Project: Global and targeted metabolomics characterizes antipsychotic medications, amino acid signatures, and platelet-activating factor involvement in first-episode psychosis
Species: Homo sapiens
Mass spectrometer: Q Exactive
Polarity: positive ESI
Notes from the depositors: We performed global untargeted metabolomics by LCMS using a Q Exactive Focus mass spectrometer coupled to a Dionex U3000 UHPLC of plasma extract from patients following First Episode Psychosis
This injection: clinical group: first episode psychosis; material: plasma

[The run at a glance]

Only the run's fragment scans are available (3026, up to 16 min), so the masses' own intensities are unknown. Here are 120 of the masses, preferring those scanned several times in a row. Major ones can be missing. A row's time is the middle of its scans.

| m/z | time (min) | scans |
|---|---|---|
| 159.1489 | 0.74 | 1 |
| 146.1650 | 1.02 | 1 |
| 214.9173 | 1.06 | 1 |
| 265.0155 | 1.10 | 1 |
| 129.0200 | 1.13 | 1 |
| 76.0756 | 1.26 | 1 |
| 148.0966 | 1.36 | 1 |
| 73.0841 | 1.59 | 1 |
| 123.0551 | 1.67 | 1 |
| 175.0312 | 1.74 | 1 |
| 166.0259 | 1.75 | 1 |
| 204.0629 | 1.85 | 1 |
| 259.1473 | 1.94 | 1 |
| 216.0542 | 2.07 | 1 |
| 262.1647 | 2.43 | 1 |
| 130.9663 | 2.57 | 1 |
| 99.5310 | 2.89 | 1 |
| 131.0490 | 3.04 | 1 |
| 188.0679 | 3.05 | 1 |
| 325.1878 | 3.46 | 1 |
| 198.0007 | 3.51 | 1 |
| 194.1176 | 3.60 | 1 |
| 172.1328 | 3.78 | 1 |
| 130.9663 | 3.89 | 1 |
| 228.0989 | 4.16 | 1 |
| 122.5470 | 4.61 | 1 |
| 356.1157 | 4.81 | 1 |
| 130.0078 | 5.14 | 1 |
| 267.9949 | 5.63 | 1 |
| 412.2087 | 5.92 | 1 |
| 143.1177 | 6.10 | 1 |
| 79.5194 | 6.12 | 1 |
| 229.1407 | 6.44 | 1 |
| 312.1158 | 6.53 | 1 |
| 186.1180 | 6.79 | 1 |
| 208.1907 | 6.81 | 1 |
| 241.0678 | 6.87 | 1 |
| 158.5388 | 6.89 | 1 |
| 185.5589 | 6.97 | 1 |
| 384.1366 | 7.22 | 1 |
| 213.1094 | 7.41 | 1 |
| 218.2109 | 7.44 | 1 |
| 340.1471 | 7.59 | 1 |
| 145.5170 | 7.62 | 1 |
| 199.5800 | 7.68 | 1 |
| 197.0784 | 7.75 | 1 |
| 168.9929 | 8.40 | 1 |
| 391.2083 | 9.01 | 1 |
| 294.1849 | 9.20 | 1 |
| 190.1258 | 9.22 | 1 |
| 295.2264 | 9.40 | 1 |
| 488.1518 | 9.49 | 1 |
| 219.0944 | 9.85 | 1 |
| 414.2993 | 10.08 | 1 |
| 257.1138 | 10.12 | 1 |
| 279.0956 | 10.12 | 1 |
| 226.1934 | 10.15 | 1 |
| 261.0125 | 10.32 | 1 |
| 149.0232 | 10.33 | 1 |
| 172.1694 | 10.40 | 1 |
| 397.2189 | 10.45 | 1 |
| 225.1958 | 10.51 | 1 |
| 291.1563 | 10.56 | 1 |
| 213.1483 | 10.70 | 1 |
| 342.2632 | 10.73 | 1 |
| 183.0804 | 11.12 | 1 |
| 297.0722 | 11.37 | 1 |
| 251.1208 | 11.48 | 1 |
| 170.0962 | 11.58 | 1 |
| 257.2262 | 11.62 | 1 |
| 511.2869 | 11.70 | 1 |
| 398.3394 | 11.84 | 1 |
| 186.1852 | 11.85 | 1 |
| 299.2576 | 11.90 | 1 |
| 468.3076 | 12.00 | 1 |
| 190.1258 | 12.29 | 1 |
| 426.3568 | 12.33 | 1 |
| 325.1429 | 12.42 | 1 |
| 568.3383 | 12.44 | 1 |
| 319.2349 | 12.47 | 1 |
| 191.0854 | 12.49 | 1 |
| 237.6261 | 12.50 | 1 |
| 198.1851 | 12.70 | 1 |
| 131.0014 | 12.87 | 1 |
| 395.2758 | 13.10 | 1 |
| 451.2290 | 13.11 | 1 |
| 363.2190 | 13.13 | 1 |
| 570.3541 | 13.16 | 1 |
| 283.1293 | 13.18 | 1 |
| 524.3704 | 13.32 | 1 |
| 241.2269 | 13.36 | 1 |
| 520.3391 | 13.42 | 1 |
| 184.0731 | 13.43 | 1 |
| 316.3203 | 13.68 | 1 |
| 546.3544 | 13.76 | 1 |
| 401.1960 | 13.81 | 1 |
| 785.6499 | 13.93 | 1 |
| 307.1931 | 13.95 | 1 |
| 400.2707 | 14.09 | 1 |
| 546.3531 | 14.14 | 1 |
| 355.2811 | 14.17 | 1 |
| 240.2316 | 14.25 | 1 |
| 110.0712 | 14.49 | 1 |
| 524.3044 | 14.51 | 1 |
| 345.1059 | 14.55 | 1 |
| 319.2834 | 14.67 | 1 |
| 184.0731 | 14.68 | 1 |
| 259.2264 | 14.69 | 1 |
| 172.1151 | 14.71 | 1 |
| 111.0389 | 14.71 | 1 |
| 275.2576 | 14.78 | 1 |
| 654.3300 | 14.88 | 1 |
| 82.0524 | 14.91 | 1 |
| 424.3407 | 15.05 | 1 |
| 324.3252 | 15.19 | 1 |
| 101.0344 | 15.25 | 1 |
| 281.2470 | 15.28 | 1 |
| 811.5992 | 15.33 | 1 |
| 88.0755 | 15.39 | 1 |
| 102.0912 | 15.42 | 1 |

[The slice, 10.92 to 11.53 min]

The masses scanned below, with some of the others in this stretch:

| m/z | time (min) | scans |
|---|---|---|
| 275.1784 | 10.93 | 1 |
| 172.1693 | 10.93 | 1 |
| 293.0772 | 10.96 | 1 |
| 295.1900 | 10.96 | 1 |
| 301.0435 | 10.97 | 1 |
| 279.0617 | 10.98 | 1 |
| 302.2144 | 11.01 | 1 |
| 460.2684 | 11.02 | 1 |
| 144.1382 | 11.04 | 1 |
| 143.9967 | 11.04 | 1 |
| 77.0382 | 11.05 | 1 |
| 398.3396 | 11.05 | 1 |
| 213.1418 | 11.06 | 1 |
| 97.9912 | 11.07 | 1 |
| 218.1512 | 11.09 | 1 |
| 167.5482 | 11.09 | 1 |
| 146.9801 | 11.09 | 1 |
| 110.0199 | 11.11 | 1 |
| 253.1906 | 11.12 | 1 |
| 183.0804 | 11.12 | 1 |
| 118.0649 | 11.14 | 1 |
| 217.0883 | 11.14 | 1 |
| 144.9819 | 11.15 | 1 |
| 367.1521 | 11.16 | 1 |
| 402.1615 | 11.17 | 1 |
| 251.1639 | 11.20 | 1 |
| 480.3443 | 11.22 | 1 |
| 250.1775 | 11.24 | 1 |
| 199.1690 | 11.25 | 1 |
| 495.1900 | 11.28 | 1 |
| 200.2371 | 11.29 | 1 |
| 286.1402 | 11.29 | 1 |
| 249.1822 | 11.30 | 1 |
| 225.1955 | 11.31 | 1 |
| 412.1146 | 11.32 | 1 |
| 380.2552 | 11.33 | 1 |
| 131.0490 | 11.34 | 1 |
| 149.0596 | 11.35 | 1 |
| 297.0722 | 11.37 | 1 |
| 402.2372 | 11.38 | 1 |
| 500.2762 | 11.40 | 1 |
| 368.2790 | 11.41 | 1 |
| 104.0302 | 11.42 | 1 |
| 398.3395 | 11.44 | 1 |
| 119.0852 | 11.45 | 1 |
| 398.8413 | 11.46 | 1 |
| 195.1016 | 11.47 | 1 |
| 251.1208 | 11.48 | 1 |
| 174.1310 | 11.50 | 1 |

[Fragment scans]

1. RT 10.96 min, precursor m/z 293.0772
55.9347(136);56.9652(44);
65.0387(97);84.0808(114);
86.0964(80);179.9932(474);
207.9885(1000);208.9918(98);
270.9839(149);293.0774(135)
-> C14H17N2OS2+; most likely C14H16N2OS2 as [M+H]+. No structure assigned. (p = 0.76).
Fragment ions:
65.0387: C5H5+
84.0808: C5H10N+
86.0964: C5H12N+
179.9932: C8H6NS2+
207.9885: C9H6NOS2+
293.0774: precursor
Chance of each structure for C14H16N2OS2 [M+H]+:
2-(1,3-benzothiazol-2-ylsulfanyl)-1-piperidin-1-ylethanone, O=C(CSc1nc2ccccc2s1)N1CCCCC1: 29%
2-(1,3-benzothiazol-2-ylsulfanyl)-N-cyclopentylacetamide, O=C(CSc1nc2ccccc2s1)NC1CCCC1: 9%
other: 62%

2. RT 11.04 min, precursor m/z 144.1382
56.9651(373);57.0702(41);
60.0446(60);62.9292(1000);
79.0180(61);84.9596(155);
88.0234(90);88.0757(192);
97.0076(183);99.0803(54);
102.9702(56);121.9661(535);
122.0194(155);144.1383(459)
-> C8H18NO+; most likely C8H17NO as [M+H]+. No structure assigned. Some main peaks are unassigned, so the spectrum may be mixed.

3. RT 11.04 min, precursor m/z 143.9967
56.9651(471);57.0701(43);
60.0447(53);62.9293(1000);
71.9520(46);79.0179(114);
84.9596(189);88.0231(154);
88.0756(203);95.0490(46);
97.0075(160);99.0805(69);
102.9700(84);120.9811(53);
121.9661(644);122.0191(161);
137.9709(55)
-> Reads as inorganic or metal-containing ion. (p = 0.80)

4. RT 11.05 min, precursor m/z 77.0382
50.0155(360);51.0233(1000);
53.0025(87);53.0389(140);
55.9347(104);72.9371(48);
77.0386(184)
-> Tentatively Phenol, Oc1ccccc1 (C6H6O, [M+H-H2O]+). (p = 0.68).
Fragment ions:
50.0155: C4H2+•
51.0233: C4H3+
77.0386: precursor
Chance of each structure for C6H6O [M+H-H2O]+:
Phenol, Oc1ccccc1: 68%
other: 32%

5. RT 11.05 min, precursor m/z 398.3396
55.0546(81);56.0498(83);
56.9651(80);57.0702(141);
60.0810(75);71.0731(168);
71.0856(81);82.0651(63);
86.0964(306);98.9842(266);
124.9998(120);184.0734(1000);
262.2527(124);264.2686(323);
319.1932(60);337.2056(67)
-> Low-mass fragments fit 86.0964 C5H12N+, 82.0651 C5H8N+, 71.0856 C5H11+, 60.0810 C3H10N+, 57.0702 C4H9+, 56.0498 C3H6N+, 55.0546 C4H7+.

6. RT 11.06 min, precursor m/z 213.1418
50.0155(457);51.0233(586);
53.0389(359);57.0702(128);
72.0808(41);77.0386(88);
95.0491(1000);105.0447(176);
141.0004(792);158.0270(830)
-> Low-mass fragments fit 57.0702 C4H9+, 53.0389 C4H5+, 51.0233 C4H3+.

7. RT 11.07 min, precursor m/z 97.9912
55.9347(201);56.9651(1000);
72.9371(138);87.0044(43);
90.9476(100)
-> Reads as inorganic or metal-containing ion. (p = 0.80)

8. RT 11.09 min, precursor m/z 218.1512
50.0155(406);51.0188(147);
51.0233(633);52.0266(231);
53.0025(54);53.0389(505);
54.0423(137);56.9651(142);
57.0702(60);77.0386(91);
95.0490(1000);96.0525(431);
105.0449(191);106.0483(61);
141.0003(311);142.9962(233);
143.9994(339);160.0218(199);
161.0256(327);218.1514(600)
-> The ion is C12H21NNaO+. Another ion of the same compound would help confirm this.

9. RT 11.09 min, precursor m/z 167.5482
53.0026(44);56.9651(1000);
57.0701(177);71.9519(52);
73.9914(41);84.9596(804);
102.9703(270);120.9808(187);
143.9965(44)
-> Reads as inorganic or metal-containing ion. (p = 0.80)

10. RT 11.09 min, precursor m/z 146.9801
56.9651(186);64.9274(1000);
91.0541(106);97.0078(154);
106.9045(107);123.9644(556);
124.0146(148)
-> Reads as inorganic or metal-containing ion. (p = 0.80)

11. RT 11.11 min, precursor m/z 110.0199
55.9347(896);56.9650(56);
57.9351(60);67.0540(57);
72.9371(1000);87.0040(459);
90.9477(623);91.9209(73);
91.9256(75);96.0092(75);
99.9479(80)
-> Reads as inorganic or metal-containing ion. (p = 0.80)

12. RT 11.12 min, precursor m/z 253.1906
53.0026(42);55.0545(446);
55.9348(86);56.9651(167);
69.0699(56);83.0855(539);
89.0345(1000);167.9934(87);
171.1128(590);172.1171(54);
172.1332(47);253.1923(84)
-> Tentatively N,N'-Dicyclohexyloxamide, O=C(NC1CCCCC1)C(=O)NC1CCCCC1 (C14H24N2O2, [M+H]+). (p = 0.61).
Fragment ions:
53.0026: C3HO+
55.0545: C4H7+
69.0699: C5H9+
83.0855: C6H11+
89.0345: C2H5N2O2+
171.1128: C8H15N2O2+
172.1332: C9H18NO2+
253.1923: precursor
Chance of each structure for C14H24N2O2 [M+H]+:
N,N'-Dicyclohexyloxamide, O=C(NC1CCCCC1)C(=O)NC1CCCCC1: 61%
other: 39%

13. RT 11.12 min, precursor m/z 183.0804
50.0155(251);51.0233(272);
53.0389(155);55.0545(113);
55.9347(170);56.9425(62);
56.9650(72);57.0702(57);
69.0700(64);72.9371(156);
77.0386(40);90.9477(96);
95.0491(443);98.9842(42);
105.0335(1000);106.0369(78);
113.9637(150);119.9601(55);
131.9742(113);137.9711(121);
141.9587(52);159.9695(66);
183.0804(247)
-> Tentatively Benzophenone, O=C(c1ccccc1)c1ccccc1 (C13H10O, [M+H]+). (p = 0.58).
Fragment ions:
50.0155: C4H2+•
51.0233: C4H3+
53.0389: C4H5+
77.0386: C6H5+
95.0491: C6H7O+
105.0335: C7H5O+
183.0804: precursor
Chance of each structure for C13H10O [M+H]+:
Benzophenone, O=C(c1ccccc1)c1ccccc1: 58%
cyclohexa-1,3,4-trien-1-yl(phenyl)methanone, O=C(C1=CC=C=CC1)c1ccccc1: 12%
2-(2-phenylethynyl)-2H-pyran, C(#CC1C=CC=CO1)c1ccccc1: 5%
other: 25%

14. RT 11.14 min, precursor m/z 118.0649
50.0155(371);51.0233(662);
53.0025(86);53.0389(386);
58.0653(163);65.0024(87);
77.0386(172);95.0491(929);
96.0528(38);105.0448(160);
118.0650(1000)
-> The ion is C8H8N+. (p = 0.99).
Fragment ions:
50.0155: C4H2+•
51.0233: C4H3+
53.0389: C4H5+
77.0386: C6H5+
118.0650: precursor

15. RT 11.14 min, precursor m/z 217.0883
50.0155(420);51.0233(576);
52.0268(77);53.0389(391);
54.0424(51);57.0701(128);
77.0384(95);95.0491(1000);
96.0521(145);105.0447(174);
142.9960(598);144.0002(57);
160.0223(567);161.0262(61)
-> Low-mass fragments fit 95.0491 C6H7O+, 57.0701 C4H9+, 53.0389 C4H5+, 51.0233 C4H3+.

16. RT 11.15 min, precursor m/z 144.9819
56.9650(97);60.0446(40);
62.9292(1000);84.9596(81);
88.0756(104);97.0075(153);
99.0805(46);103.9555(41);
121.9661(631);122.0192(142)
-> Reads as inorganic or metal-containing ion. A better scan would help confirm this. (p = 0.78)

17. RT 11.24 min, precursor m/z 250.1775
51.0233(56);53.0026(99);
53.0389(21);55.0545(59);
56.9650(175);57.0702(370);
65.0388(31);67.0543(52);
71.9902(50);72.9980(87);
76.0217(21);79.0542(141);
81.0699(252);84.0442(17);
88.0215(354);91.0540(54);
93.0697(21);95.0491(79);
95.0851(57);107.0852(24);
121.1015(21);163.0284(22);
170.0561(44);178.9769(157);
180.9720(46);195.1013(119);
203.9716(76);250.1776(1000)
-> The ion is C13H25NNaO2+. Another ion of the same compound would help confirm this. (p = 0.95).
Fragment ions:
51.0233: C4H3+
53.0026: C3HO+
53.0389: C4H5+
55.0545: C4H7+
57.0702: C4H9+
65.0388: C5H5+
67.0543: C5H7+
79.0542: C6H7+
81.0699: C6H9+
84.0442: C4H6NO+
91.0540: C7H7+
93.0697: C7H9+
95.0491: C6H7O+
95.0851: C7H11+
107.0852: C8H11+
121.1015: C9H13+
250.1776: precursor

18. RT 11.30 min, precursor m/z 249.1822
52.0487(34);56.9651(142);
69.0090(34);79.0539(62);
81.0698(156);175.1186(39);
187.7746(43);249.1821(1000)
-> Low-mass fragments fit 81.0698 C6H9+.

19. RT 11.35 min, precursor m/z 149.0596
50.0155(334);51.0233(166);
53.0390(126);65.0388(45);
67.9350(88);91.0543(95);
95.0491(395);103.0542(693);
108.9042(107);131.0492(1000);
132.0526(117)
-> C9H9O2+; most likely C9H8O2 as [M+H]+. No structure assigned. (p = 0.98).
Fragment ions:
50.0155: C4H2+•
51.0233: C4H3+
53.0390: C4H5+
65.0388: C5H5+
91.0543: C7H7+
95.0491: C6H7O+
103.0542: C8H7+
131.0492: C9H7O+
Chance of each structure for C9H8O2 [M+H]+:
Cinnamic acid, O=C(O)C=Cc1ccccc1: 16%
other: 84%

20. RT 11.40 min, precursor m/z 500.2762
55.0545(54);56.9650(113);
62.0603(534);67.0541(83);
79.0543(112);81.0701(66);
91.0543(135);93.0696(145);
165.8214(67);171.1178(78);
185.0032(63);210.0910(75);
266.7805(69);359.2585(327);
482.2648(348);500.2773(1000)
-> Fragments are those of a lysophosphatidylethanolamine. Mass fits LPE 20:5, C25H42NO7P, as [M+H]+.
Fragment ions:
55.0545: C4H7+
62.0603: C2H8NO+
67.0541: C5H7+
79.0543: C6H7+
81.0701: C6H9+
91.0543: C7H7+
93.0696: C7H9+
210.0910: C14H12NO+
359.2585: C23H35O3+
482.2648: C25H41NO6P+
500.2773: precursor

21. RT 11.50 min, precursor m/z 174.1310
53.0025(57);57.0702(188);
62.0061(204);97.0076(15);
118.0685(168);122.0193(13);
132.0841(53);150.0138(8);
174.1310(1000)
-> C9H20NS+; most likely C9H19NS as [M+H]+. No structure assigned. (p = 0.90).
Fragment ions:
57.0702: C4H9+
62.0061: CH4NS+
118.0685: C5H12NS+
132.0841: C6H14NS+
174.1310: precursor
Chance of each structure for C9H19NS [M+H]+:
N,N-dibutylmethanethioamide, CCCCN(C=S)CCCC: 22%
other: 78%

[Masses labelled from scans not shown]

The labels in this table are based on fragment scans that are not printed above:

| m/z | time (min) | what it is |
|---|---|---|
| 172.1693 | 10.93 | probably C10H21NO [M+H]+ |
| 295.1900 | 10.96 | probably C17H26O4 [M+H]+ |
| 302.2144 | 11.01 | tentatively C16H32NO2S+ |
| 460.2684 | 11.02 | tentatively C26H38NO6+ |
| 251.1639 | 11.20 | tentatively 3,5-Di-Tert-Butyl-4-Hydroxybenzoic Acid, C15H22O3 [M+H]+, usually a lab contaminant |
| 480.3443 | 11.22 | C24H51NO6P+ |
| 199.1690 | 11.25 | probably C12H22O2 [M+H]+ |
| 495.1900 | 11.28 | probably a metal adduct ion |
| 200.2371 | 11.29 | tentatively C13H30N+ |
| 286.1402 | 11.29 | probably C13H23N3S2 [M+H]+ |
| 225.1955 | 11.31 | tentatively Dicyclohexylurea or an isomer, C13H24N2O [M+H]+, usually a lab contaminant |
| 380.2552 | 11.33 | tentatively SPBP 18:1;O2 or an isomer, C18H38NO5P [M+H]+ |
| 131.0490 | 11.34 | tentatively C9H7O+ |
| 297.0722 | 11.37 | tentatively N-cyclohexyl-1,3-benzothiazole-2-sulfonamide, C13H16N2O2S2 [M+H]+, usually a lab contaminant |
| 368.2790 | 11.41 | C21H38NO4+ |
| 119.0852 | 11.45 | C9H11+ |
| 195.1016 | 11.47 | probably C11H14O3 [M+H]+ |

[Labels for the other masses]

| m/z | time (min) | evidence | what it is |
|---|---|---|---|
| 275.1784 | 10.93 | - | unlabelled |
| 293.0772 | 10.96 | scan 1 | probably C14H16N2OS2 [M+H]+ |
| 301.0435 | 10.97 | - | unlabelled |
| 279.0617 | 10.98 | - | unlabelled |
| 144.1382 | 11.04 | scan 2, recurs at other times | probably C8H17NO [M+H]+ (the spectrum may be mixed) (perhaps background, or a peak's tail) |
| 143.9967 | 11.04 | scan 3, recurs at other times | probably an inorganic or metal-containing ion (perhaps background, or a peak's tail) |
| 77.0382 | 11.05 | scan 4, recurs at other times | tentatively Phenol, C6H6O [M+H-H2O]+ (perhaps background, or a peak's tail) |
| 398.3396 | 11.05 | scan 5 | unlabelled |
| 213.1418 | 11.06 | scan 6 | unlabelled |
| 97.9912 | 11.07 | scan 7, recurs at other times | probably an inorganic or metal-containing ion (perhaps background, or a peak's tail) |
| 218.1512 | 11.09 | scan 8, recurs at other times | probably C12H21NNaO+ (perhaps background, or a peak's tail) |
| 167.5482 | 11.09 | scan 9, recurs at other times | probably an inorganic or metal-containing ion (perhaps background, or a peak's tail) |
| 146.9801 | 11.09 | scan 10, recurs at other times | probably an inorganic or metal-containing ion (perhaps background, or a peak's tail) |
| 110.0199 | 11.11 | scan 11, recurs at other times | probably an inorganic or metal-containing ion (perhaps background, or a peak's tail) |
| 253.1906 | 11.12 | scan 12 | tentatively N,N'-Dicyclohexyloxamide, C14H24N2O2 [M+H]+ |
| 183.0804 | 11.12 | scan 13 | tentatively Benzophenone, C13H10O [M+H]+, usually a lab contaminant |
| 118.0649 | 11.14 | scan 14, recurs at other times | C8H8N+ (perhaps background, or a peak's tail) |
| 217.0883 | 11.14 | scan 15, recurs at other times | unlabelled (perhaps background, or a peak's tail) |
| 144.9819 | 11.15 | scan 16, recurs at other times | probably an inorganic or metal-containing ion (perhaps background, or a peak's tail) |
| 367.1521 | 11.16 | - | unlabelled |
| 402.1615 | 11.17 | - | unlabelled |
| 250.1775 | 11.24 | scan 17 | probably C13H25NNaO2+ |
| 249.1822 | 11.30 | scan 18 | unlabelled |
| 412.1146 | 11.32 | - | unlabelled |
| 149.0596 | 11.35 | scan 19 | probably C9H8O2 [M+H]+ |
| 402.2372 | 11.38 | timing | probably [M+Na]+ of the molecule that gives 380.2552 (tentatively SPBP 18:1;O2 or an isomer) |
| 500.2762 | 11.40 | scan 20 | LPE 20:5, C25H42NO7P [M+H]+ |
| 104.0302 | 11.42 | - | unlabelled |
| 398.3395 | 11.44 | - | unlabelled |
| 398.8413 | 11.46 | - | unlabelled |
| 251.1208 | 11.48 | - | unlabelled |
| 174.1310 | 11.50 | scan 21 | probably C9H19NS [M+H]+ |

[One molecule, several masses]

- At 11.33 min, 2 masses probably come from one molecule, tentatively SPBP 18:1;O2 or an isomer (C18H38NO5P): 380.2552 [M+H]+ and 402.2372 [M+Na]+.